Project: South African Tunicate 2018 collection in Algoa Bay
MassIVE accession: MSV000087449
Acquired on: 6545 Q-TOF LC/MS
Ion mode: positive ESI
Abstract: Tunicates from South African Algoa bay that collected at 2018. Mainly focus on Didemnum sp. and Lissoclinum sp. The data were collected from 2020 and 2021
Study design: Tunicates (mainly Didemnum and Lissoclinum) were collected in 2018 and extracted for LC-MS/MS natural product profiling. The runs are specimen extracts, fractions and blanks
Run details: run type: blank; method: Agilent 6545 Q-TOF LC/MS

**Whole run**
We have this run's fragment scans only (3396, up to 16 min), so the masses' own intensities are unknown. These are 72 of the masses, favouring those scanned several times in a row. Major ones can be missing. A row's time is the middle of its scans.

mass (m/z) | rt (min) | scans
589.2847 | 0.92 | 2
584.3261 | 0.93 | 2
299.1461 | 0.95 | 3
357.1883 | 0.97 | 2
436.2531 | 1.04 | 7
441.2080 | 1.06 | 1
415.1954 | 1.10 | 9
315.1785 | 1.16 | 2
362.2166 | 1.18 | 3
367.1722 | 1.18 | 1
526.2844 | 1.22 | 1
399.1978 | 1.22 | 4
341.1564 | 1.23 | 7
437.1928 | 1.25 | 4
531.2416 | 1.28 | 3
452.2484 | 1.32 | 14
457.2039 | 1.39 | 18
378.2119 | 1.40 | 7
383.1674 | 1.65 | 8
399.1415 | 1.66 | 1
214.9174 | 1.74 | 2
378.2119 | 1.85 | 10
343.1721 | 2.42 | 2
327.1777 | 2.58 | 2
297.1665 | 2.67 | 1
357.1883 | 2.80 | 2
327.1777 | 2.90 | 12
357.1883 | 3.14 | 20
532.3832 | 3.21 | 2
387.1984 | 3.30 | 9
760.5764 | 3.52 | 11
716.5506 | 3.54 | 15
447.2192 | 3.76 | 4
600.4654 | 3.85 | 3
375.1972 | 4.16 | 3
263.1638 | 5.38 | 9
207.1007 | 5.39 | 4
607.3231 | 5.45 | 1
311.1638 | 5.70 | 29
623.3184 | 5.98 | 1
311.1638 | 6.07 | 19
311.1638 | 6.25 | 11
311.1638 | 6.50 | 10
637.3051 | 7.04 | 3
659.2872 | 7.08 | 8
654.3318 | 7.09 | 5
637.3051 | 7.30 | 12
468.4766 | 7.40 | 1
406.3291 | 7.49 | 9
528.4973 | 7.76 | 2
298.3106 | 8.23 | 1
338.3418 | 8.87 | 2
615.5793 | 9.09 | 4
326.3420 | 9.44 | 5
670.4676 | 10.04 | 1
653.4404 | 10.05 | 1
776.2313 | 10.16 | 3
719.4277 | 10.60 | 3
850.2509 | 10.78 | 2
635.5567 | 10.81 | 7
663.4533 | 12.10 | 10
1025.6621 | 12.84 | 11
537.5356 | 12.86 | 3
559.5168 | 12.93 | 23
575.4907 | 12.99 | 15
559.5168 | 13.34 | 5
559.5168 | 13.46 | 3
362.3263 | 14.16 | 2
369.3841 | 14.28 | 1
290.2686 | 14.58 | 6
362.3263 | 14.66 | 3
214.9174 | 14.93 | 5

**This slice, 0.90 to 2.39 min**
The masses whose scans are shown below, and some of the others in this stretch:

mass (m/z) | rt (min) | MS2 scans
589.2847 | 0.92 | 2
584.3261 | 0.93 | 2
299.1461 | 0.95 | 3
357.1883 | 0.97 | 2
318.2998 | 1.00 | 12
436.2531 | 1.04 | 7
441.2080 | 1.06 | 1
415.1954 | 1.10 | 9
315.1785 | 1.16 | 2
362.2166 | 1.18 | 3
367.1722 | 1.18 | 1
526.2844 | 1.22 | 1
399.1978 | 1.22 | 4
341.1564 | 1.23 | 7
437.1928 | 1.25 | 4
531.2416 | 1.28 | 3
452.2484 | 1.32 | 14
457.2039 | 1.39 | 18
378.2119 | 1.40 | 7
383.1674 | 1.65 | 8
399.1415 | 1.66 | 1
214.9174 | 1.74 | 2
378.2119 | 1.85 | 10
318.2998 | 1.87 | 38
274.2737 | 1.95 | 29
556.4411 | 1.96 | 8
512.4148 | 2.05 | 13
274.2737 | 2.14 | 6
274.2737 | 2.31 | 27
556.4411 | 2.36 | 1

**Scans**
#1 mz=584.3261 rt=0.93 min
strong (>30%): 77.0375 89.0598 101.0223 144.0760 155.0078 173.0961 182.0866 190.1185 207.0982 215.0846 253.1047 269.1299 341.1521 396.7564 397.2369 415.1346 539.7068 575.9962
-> Fragments with one fitting formula: 144.0760 C5H10N3O2+, 89.0598 C4H9O2+. Possible markers: 89.0598 (polyethylene glycol unit). No confident formula. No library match.

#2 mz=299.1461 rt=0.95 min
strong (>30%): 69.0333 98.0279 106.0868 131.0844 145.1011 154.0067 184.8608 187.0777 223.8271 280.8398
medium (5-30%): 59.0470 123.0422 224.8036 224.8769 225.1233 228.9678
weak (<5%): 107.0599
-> Fragments with one fitting formula: 145.1011 C11H13+, 106.0868 C4H12NO2+. No confident formula. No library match.

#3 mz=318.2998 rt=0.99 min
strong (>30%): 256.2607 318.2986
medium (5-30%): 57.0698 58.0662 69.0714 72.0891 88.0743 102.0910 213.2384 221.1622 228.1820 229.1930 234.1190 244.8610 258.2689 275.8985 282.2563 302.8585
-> Tentative composition C18H40NO3+. Much of the strong signal is not assigned to this ion.

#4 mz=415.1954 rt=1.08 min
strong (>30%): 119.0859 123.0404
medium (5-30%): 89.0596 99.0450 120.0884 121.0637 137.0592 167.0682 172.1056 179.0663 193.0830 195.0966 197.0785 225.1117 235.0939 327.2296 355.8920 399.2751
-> Fragments with one fitting formula: 119.0859 C9H11+, 89.0596 C4H9O2+. No confident formula. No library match.

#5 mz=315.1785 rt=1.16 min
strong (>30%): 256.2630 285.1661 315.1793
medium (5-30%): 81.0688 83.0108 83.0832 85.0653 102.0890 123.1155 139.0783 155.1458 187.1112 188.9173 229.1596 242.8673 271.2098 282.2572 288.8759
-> Tentative composition C14H28NaO6+. This scan alone may not settle the call.

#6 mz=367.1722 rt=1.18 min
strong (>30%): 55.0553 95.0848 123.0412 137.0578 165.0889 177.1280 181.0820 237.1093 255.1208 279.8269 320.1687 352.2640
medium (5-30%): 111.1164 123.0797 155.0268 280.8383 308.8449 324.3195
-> Tentative composition C17H28NaO7+. This ion alone may not settle the call.
Peaks: 95.0848 = C7H11+; 111.1164 = C8H15+; 123.0412 = C5H8NaO2+; 123.0797 = C8H11O+; 137.0578 = C6H10NaO2+; 165.0889 = C8H14NaO2+; 177.1280 = C12H17O+; 237.1093 = C11H18NaO4+; 255.1208 = C11H20NaO5+

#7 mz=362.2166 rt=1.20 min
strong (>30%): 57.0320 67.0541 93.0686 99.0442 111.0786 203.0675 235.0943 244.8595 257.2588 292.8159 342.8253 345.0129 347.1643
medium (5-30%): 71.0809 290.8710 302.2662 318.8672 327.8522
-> Tentative composition C17H32NO7+.

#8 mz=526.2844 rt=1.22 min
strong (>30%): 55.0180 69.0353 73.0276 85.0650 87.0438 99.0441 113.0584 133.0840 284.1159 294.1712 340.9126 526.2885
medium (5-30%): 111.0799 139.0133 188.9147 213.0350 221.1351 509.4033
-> Fragments with one fitting formula: 139.0133 C5H3N2O3+, 99.0441 C5H7O2+, 87.0438 C4H7O2+, 85.0650 C5H9O+, 73.0276 C3H5O2+, 55.0180 C3H3O+. No confident formula. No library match.

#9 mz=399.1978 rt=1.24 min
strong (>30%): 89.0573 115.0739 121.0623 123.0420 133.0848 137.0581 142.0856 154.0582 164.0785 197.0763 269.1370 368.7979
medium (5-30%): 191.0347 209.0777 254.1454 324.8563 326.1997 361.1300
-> No confident formula. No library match.

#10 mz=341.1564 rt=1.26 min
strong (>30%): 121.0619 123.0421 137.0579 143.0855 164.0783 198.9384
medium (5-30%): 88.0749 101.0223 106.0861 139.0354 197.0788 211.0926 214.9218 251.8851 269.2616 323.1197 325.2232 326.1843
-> Fragments with one fitting formula: 143.0855 C11H11+, 106.0861 C4H12NO2+, 88.0749 C4H10NO+. No confident formula. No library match.

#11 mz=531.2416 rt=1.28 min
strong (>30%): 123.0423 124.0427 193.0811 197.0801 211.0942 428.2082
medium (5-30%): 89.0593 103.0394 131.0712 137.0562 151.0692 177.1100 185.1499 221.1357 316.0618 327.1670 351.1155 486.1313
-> Fragments with one fitting formula: 103.0394 C4H7O3+, 89.0593 C4H9O2+. Possible markers: 89.0593 (polyethylene glycol unit). No confident formula. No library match.

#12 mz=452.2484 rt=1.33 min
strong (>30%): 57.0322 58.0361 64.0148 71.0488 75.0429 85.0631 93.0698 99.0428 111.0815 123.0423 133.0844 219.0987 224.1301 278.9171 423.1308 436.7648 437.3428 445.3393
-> Fragments with one fitting formula: 93.0698 C7H9+. No confident formula. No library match.

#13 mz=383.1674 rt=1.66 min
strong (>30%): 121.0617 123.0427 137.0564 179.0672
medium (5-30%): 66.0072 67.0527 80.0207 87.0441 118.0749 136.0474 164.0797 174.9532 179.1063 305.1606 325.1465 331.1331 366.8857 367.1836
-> Tentative composition C17H28NaO8+. This ion alone may not settle the call.
Peaks: 87.0441 = C4H7O2+; 121.0617 = C6H10NaO+; 137.0564 = C6H10NaO2+; 179.0672 = C8H12NaO3+; 179.1063 = C11H15O2+; 305.1606 = C14H25O7+ (C3H3NaO lost)

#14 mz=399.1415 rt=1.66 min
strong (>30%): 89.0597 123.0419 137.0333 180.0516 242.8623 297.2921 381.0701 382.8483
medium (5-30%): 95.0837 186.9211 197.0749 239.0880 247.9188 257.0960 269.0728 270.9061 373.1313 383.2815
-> Tentative composition C20H24NaO7+. Much of the strong signal is not assigned to this ion.

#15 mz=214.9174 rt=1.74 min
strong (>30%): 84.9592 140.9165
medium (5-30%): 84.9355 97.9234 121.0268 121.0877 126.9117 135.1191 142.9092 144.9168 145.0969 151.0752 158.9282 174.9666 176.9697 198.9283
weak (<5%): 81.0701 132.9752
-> Reads as inorganic or metal-containing ion.

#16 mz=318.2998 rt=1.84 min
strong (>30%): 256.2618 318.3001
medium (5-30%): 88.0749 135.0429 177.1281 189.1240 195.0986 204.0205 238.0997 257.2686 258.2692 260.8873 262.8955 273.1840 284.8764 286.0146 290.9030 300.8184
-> Tentative composition C18H40NO3+.

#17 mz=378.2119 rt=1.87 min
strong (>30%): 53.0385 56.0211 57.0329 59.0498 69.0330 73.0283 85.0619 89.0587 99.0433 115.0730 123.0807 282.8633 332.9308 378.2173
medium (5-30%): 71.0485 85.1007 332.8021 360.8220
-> Tentative composition C17H32NO8+.
Peaks: 53.0385 = C4H5+; 57.0329 = C3H5O+; 59.0498 = C3H7O+; 69.0330 = C4H5O+; 71.0485 = C4H7O+; 73.0283 = C3H5O2+; 85.1007 = C6H13+; 89.0587 = C4H9O2+; 99.0433 = C5H7O2+; 123.0807 = C8H11O+

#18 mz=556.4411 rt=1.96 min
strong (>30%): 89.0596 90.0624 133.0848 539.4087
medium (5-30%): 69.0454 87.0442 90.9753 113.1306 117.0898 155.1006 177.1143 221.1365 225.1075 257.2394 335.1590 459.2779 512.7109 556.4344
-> Ion C28H62NO9+, likely [M+NH4]+ of C28H58O9; structure open.

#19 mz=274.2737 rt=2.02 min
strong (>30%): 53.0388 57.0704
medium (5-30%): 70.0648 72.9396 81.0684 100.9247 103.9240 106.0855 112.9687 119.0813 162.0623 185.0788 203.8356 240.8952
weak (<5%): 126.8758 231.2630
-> Ion formula C16H36NO2+; adduct and structure open.
Peaks: 53.0388 = C4H5+; 57.0704 = C4H9+

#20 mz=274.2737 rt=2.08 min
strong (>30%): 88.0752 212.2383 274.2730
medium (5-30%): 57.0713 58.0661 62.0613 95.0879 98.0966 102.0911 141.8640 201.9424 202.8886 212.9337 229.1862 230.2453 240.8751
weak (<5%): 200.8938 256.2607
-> Ion C16H36NO2+, likely [M+H]+ of C16H35NO2; structure open.
Peaks: 58.0661 = C3H8N+; 88.0752 = C4H10NO+; 98.0966 = C6H12N+; 102.0911 = C5H12NO+; 212.2383 = C14H30N+ (C2H6O2 lost); 274.2730 = precursor
Possible structures (probability): Lauryldiethanolamine, CCCCCCCCCCCCN(CCO)CCO as [M+H]+: 0.44; Palmitic acid, CCCCCCCCCCCCCCCC(=O)O as [M+NH4]+: 0.14; something else: 0.42

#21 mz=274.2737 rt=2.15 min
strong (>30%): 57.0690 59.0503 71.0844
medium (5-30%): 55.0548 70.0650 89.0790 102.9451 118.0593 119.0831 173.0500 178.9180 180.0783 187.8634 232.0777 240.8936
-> Ion formula C16H36NO2+; adduct and structure open.
Peaks: 55.0548 = C4H7+; 57.0690 = C4H9+; 70.0650 = C4H8N+

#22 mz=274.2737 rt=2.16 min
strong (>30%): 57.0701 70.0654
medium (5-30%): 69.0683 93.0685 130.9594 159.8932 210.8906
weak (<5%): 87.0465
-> Ion formula C16H36NO2+; adduct and structure open.
Peaks: 57.0701 = C4H9+

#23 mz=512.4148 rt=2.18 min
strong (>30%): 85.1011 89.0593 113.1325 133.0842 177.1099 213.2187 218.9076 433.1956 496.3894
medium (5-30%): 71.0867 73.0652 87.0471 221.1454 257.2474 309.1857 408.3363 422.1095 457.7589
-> Ion C26H58NO8+, likely [M+NH4]+ of C26H54O8; structure open. Much of the strong signal is not assigned to this ion.

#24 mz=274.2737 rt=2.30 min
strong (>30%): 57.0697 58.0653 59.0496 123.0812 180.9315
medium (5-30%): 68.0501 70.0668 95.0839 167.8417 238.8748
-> Ion C16H36NO2+, likely [M+H]+ of C16H35NO2; structure open.
Peaks: 57.0697 = C4H9+; 58.0653 = C3H8N+; 59.0496 = C3H7O+; 68.0501 = C4H6N+
Possible structures for C16H32O2 [M+NH4]+ (probability): Ethyl myristate, CCCCCCCCCCCCCC(=O)OCC: 0.15; Butyl laurate, CCCCCCCCCCCC(=O)OCCCC: 0.06; something else: 0.79

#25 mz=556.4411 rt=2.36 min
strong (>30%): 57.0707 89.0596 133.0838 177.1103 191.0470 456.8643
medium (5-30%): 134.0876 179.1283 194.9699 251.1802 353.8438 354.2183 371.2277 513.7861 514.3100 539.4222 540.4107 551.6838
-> Ion formula C28H62NO9+; adduct and structure open. Much of the strong signal is not assigned to this ion.

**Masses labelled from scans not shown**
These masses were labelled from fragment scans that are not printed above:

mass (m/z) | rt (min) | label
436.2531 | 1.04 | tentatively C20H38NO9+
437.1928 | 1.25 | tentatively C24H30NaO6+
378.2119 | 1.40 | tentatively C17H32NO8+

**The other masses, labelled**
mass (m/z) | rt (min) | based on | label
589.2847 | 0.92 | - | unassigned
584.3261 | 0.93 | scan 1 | unassigned
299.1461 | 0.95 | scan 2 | unassigned
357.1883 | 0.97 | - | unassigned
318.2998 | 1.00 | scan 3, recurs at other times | tentatively C18H40NO3+ (the spectrum may be mixed) (perhaps background, or a peak's tail)
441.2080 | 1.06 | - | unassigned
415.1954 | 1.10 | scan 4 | unassigned
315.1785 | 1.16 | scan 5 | tentatively C14H28NaO6+
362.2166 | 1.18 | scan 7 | tentatively C17H32NO7+
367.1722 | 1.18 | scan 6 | tentatively C17H28NaO7+
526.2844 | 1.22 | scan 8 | unassigned
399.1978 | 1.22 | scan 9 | unassigned
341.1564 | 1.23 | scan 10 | unassigned
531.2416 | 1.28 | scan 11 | unassigned
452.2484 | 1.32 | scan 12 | unassigned
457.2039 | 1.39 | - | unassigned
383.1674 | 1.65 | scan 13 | tentatively C17H28NaO8+
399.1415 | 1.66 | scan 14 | tentatively C20H24NaO7+ (the spectrum may be mixed)
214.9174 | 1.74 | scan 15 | probably an inorganic or metal-containing ion
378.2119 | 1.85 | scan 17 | tentatively C17H32NO8+
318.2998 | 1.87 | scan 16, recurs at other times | tentatively C18H40NO3+ (perhaps background, or a peak's tail)
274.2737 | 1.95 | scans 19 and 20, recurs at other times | probably C16H35NO2 [M+H]+ (perhaps background, or a peak's tail)
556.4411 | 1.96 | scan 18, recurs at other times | probably C28H58O9 [M+NH4]+ (perhaps background, or a peak's tail)
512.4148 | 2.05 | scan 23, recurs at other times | probably C26H54O8 [M+NH4]+ (the spectrum may be mixed) (perhaps background, or a peak's tail)
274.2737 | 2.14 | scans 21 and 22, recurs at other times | C16H36NO2+ (perhaps background, or a peak's tail)
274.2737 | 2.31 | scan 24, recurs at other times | probably C16H35NO2 [M+H]+ (perhaps background, or a peak's tail)
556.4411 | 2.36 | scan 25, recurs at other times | probably C28H62NO9+ (the spectrum may be mixed) (perhaps background, or a peak's tail)